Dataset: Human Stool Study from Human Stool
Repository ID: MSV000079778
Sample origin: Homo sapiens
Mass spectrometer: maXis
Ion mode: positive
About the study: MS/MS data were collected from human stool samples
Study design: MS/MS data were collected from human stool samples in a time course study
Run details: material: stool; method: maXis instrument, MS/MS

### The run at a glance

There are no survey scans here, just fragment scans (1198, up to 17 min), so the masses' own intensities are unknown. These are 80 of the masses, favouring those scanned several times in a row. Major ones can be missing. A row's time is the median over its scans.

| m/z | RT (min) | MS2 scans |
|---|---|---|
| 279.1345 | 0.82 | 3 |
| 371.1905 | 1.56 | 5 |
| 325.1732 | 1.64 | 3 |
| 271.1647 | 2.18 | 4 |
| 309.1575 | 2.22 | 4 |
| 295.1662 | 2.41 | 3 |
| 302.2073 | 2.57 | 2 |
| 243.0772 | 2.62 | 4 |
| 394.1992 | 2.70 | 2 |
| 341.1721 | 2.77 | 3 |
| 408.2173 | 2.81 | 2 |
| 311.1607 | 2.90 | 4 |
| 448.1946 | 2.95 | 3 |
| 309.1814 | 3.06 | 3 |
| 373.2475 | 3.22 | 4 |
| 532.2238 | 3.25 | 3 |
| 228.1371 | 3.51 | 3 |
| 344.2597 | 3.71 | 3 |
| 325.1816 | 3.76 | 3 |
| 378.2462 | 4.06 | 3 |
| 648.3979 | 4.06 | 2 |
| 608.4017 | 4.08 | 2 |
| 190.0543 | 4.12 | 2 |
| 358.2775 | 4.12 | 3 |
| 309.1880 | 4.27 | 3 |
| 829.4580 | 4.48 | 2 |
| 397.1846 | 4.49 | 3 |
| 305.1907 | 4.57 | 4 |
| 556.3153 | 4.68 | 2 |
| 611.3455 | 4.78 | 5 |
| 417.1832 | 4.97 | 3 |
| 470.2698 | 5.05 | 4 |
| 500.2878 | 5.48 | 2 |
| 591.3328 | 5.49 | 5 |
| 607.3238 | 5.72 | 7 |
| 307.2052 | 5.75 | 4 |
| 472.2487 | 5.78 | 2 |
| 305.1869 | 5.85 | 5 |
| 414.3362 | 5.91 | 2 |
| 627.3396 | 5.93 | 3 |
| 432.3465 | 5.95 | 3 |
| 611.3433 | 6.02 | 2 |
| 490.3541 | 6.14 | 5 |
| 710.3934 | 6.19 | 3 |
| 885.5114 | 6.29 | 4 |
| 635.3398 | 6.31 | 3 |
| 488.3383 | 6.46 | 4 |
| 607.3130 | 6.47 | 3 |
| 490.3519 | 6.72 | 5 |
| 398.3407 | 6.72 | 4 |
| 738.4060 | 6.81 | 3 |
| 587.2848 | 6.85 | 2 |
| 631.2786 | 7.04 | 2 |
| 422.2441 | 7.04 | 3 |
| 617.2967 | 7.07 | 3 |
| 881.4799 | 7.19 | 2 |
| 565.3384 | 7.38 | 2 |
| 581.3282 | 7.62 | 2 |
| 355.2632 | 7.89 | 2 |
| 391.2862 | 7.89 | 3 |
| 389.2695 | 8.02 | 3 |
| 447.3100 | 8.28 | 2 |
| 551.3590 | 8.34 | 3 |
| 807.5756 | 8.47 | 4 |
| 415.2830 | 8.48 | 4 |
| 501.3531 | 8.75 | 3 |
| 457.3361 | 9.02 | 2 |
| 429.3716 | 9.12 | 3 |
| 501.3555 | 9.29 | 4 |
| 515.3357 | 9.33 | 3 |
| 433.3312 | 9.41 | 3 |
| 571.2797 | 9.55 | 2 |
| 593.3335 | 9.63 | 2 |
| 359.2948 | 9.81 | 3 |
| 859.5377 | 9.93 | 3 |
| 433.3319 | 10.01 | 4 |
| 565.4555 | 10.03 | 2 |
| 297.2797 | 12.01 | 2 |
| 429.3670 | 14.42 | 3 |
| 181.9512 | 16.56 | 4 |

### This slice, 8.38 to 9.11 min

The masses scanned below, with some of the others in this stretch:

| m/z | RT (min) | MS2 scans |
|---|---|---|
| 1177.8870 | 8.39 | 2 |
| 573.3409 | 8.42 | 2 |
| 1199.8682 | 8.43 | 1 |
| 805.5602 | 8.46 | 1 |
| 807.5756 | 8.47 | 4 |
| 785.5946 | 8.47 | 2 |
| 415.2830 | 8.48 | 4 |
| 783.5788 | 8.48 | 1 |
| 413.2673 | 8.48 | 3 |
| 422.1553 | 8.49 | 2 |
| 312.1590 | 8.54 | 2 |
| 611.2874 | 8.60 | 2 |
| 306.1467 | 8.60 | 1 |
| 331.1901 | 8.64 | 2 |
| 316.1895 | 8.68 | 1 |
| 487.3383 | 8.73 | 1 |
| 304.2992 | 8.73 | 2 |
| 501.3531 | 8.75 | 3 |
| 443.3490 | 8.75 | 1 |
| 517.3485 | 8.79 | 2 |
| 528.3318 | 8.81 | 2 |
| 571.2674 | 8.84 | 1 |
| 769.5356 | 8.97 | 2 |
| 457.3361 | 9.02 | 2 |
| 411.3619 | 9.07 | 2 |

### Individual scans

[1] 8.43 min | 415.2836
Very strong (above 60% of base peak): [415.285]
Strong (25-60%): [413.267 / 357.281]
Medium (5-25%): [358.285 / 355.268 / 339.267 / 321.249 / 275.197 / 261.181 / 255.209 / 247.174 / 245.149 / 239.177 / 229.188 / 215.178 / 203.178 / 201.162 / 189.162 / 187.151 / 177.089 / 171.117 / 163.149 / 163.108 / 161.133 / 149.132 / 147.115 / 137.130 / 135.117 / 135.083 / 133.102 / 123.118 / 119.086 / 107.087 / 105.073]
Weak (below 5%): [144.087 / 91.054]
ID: Ion formula probably C24H40NaO4+. Class: Steroids and steroid derivatives.
Peak formulas, by exact mass: 91.054 C7H7+ | 119.086 C9H11+ | 135.117 C10H15+ | 149.132 C11H17+ | 161.133 C12H17+ | 163.149 C12H19+ | 171.117 C13H15+ | 177.089 C9H14NaO2+ | 245.149 C14H22NaO2+ | 261.181 C15H26NaO2+ | 275.197 C16H28NaO2+ | 357.281 C24H37O2+ | 415.285 C24H40NaO4+ precursor

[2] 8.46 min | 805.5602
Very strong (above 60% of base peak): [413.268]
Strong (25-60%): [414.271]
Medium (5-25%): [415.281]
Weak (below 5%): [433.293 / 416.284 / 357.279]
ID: [M+Na]+ of C48H78O8; a weak lead is CC(CCC(=O)O)C1CCC2C3C(O)CC4CC(OC(=O)CCC(C)C5CCC6C7C(O)CC8CC(O)CCC8(C)C7CC(O)C56C)CCC4(C)C3CCC12C or something close to it. This ion alone may not settle the call.

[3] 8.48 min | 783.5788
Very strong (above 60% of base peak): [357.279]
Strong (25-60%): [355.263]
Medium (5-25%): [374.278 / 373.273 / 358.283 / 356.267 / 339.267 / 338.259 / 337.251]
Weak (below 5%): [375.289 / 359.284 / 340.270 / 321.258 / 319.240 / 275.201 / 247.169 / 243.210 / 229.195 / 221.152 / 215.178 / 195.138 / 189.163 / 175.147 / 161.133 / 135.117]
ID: Appears at about the same time as scan 2, and together they fit one molecule, C48H78O8, as [M+Na]+ there and [M+H]+ here. [M+H]+ of C48H78O8; a weak lead is CC(CCC(=O)O)C1CCC2C3C(O)CC4CC(OC(=O)CCC(C)C5CCC6C7C(O)CC8CC(O)CCC8(C)C7CC(O)C56C)CCC4(C)C3CCC12C or something close to it.
Chance of each structure for C48H78O8 [M+H]+: 0.38 CC(CCC(=O)O)C1CCC2C3C(O)CC4CC(OC(=O)CCC(C)C5CCC6C7C(O)CC8CC(O)CCC8(C)C7CC(O)C56C)CCC4(C)C3CCC12C | 0.10 CC(CCC(=O)OC1CCC2(C)C(C1)CC(O)C1C2CC(O)C2(C)C(C(C)CCC(=O)O)CCC12)C1CCC2C3CCC4CC(O)CCC4(C)C3CC(O)C12C | 0.07 CC(CCC(=O)OC1CCC2(C)C(C1)CC(O)C1C2CC(O)C2(C)C(C(C)CCC(=O)O)CCC12)C1CCC2C3C(O)CC4CC(O)CCC4(C)C3CCC12C | 0.45 not listed
Peak formulas, by exact mass: 243.210 C18H27+ | 337.251 C24H33O+ | 339.267 C24H35O+ | 355.263 C24H35O2+ | 357.279 C24H37O2+ | 373.273 C24H37O3+ | 375.289 C24H39O3+

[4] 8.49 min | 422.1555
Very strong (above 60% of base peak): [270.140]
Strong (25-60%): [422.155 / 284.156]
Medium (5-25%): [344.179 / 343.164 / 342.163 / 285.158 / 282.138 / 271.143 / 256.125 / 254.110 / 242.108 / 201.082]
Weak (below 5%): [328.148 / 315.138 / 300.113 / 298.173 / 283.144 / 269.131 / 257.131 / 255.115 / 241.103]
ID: [M+H]+ of C20H24FN3O4S; a weak lead is CC(C)c1nc(N(C)S(C)(=O)=O)nc(-c2ccc(F)cc2)c1C=CC1OCCO1 or something close to it.
Peak formulas, by exact mass: 201.082 C12H10FN2+ | 242.108 C14H13FN3+ | 256.125 C15H15FN3+ | 270.140 C16H17FN3+ | 282.138 C17H17FN3+ | 284.156 C17H19FN3+ | 344.179 C19H23FN3O2+ | 422.155 C20H25FN3O4S+ precursor

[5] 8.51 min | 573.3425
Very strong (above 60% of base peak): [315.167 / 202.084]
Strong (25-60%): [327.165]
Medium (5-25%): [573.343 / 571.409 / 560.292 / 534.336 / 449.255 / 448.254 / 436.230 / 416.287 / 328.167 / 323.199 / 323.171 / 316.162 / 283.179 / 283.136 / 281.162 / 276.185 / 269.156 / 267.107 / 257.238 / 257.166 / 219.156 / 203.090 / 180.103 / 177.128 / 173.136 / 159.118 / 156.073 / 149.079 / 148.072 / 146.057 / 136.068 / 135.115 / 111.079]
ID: By mass alone: 159.118 C12H15+. No confident formula. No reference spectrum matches.

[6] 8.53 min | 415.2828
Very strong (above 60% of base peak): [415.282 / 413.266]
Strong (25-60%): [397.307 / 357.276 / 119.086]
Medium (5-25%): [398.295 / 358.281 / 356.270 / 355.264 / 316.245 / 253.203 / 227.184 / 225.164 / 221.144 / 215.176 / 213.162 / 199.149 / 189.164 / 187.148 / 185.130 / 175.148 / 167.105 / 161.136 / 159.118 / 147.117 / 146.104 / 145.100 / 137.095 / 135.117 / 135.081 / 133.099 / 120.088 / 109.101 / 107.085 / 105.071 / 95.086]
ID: Ion formula probably C24H40NaO4+. Class: Steroids and steroid derivatives.
Peak formulas, by exact mass: 95.086 C7H11+ | 107.085 C8H11+ | 109.101 C8H13+ | 119.086 C9H11+ | 135.081 C9H11O+ | 135.117 C10H15+ | 137.095 C9H13O+ | 145.100 C11H13+ | 147.117 C11H15+ | 159.118 C12H15+ | 167.105 C8H16NaO2+ | 175.148 C13H19+ | 187.148 C14H19+ | 189.164 C14H21+ | 199.149 C15H19+ | 225.164 C17H21+ | 355.264 C24H35O2+ | 415.282 C24H40NaO4+ precursor

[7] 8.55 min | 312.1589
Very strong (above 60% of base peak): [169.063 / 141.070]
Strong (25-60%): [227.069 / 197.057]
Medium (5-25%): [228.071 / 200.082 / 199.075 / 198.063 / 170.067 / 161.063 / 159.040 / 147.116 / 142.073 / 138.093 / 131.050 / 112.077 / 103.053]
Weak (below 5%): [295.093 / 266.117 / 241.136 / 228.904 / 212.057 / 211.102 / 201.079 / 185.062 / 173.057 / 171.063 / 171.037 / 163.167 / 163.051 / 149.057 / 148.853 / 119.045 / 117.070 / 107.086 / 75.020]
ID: The ion is C19H22NO3+. Class: Benzodioxoles.
Peak formulas, by exact mass: 103.053 C8H7+ | 107.086 C8H11+ | 141.070 C11H9+ | 147.116 C11H15+ | 169.063 C12H9O+ | 199.075 C13H11O2+ | 227.069 C14H11O3+

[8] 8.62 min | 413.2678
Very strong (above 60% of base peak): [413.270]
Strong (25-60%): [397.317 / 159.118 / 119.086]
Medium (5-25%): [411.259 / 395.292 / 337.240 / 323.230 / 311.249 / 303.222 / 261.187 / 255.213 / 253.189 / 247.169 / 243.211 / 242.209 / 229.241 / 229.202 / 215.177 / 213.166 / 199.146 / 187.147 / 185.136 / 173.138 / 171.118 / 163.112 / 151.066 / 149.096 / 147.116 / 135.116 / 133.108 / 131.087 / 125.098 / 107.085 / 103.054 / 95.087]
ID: Ion formula probably C26H37O4+.

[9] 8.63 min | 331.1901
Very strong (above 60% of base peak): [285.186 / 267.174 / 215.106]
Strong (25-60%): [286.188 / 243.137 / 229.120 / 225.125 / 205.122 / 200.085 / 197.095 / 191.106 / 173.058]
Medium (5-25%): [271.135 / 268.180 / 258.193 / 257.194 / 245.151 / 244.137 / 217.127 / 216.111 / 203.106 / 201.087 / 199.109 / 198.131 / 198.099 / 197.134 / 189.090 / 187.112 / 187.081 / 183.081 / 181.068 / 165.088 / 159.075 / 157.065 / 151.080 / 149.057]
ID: Formula C20H26O4, ion [M+H]+. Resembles carnosol (CC(C)c1cc2c(c(O)c1O)C13CCCC(C)(C)C1CC2OC3=O) but not peak for peak; possibly an isomer. Compound class: Lipids and lipid-like molecules / Prenol lipids.
Peak formulas, by exact mass: 183.081 C13H11O+ | 187.112 C13H15O+ | 189.090 C12H13O2+ | 191.106 C12H15O2+ | 197.095 C14H13O+ | 203.106 C13H15O2+ | 205.122 C13H17O2+ | 215.106 C14H15O2+ | 225.125 C16H17O+ | 243.137 C16H19O2+ | 267.174 C19H23O+ | 285.186 C19H25O2+

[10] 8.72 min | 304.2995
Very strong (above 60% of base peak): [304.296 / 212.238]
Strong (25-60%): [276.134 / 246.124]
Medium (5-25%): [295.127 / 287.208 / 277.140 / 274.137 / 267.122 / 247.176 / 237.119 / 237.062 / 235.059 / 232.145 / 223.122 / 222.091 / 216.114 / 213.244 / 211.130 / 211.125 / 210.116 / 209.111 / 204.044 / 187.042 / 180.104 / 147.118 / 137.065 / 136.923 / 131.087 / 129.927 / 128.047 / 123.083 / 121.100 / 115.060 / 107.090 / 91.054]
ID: By mass alone: 147.118 C11H15+, 91.054 C7H7+. No confident formula. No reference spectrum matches.

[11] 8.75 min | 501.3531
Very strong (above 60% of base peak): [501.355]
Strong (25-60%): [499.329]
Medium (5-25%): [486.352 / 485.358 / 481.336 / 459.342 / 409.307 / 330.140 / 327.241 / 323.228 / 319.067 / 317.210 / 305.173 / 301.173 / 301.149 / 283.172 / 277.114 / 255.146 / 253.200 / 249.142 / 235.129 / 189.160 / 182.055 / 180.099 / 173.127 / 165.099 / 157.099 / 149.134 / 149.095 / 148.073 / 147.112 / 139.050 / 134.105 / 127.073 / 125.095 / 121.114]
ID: Mass differences fit C2H2O to 459.342. By mass alone: 147.112 C6H15N2O2+. No confident formula. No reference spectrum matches.

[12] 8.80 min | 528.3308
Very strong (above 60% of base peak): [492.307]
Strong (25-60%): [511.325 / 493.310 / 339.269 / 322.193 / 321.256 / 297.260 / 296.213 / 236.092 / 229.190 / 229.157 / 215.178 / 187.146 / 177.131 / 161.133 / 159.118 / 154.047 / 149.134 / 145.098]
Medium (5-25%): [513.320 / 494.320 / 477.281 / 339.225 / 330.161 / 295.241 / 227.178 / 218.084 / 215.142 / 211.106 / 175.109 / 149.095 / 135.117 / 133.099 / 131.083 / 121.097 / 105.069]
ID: Ion formula probably C31H46NO6+. Class: Steroids and steroid derivatives.
Chance of each structure for C31H45NO6 [M+H]+: 0.14 CC(CCC(=O)Nc1ccc(O)c(C(=O)O)c1)C1CCC2C3C(O)CC4CC(O)CCC4(C)C3CCC12C | 0.86 not listed
Peak formulas, by exact mass: 105.069 C8H9+ | 135.117 C10H15+ | 149.095 C10H13O+ | 161.133 C12H17+ | 215.142 C15H19O+ | 215.178 C16H23+ | 227.178 C17H23+ | 229.157 C16H21O+ | 236.092 C12H14NO4+ | 295.241 C22H31+ | 296.213 C21H28O+• | 321.256 C24H33+ | 322.193 C22H26O2+• | 339.269 C24H35O+ | 492.307 C31H42NO4+ | 511.325 C31H45NO5+•

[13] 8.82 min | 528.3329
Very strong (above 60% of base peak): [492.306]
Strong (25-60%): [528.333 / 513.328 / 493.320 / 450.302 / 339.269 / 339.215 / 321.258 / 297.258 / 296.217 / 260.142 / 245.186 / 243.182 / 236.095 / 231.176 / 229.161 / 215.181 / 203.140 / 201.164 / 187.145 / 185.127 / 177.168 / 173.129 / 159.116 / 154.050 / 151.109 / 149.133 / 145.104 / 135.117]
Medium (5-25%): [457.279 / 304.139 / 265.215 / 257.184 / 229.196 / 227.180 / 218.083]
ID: The ion is C31H46NO6+. This scan alone may not settle the call.

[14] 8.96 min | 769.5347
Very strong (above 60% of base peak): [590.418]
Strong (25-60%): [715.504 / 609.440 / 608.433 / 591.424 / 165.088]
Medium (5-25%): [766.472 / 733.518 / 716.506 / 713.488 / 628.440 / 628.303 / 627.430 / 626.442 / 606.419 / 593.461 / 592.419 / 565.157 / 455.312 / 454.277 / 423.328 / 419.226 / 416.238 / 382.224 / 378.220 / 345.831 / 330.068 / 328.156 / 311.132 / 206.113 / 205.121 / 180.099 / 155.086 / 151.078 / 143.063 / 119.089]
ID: Mass differences fit 3 H2O to 715.504. By mass alone: 155.086 C12H11+. No confident formula. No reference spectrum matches.

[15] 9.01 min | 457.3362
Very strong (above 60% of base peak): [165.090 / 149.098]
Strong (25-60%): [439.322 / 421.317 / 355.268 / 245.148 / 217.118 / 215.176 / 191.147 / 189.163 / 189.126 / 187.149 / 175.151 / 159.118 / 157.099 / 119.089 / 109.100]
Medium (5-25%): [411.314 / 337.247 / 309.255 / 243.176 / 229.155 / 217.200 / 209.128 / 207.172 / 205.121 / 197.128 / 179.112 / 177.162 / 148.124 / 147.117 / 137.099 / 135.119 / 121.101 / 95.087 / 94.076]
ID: Mass differences fit 2 H2O to 421.317. By mass alone: 147.117 C11H15+, 121.101 C9H13+. No confident formula. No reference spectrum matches.

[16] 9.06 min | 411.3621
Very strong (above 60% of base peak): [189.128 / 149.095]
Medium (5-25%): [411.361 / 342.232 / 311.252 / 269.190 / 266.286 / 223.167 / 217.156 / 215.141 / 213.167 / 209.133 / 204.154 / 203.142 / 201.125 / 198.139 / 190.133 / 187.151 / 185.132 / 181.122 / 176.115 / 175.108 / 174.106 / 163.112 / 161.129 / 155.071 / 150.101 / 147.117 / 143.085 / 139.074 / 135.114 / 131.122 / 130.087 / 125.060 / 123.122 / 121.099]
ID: Ion formula probably C29H47O+.
Chance of each structure for C29H46O [M+H]+: 0.07 Stigmasta-4,6-dien-3-one, CCC(CCC(C)C1CCC2C3C=CC4=CC(=O)CCC4(C)C3CCC12C)C(C)C | 0.04 CC(C)=CCCC(C)CCCC(C)=CCCC1(C)CCc2cc(C)c(C)c(C)c2O1 | 0.89 not listed
Peak formulas, by exact mass: 143.085 C11H11+ | 147.117 C11H15+ | 149.095 C10H13O+ | 163.112 C11H15O+ | 185.132 C14H17+ | 189.128 C13H17O+ | 203.142 C14H19O+ | 209.133 C16H17+ | 269.190 C19H25O+ | 411.361 C29H47O+ precursor

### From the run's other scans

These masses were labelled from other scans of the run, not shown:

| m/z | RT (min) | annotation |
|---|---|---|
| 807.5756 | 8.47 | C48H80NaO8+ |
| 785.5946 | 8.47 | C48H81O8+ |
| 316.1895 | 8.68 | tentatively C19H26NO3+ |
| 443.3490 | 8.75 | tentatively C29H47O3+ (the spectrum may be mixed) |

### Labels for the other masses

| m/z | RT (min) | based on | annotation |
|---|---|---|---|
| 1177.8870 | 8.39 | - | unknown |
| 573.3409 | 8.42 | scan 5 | unknown |
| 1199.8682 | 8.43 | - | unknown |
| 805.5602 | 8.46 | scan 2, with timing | probably [M+Na]+ of the molecule that gives 783.5788 (C48H78O8) |
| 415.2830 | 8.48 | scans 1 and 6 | tentatively C24H40NaO4+ |
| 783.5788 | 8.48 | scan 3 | tentatively CC(CCC(=O)O)C1CCC2C3C(O)CC4CC(OC(=O)CCC(C)C5CCC6C7C(O)CC8CC(O)CCC8(C)C7CC(O)C56C)CCC4(C)C3CCC12C or an isomer, C48H78O8 [M+H]+ |
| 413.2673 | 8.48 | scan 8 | tentatively C26H37O4+ |
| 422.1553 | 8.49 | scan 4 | tentatively CC(C)c1nc(N(C)S(C)(=O)=O)nc(-c2ccc(F)cc2)c1C=CC1OCCO1 or an isomer, C20H24FN3O4S [M+H]+ |
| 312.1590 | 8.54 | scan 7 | C19H22NO3+ |
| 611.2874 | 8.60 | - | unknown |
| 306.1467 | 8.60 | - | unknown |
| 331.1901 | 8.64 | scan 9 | tentatively carnosol or an isomer, C20H26O4 [M+H]+ |
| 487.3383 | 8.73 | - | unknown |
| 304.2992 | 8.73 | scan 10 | unknown |
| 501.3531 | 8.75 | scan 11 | unknown |
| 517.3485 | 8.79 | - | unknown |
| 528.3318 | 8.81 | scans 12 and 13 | tentatively C31H46NO6+ |
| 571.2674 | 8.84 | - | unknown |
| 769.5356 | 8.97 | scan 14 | unknown |
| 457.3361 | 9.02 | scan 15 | unknown |
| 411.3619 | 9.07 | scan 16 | tentatively C29H47O+ |

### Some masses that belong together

- At 8.48 min, 2 masses probably come from one molecule, tentatively CC(CCC(=O)O)C1CCC2C3C(O)CC4CC(OC(=O)CCC(C)C5CCC6C7C(O)CC8CC(O)CCC8(C)C7CC(O)C56C)CCC4(C)C3CCC12C or an isomer (C48H78O8): 783.5788 [M+H]+ and 805.5602 [M+Na]+.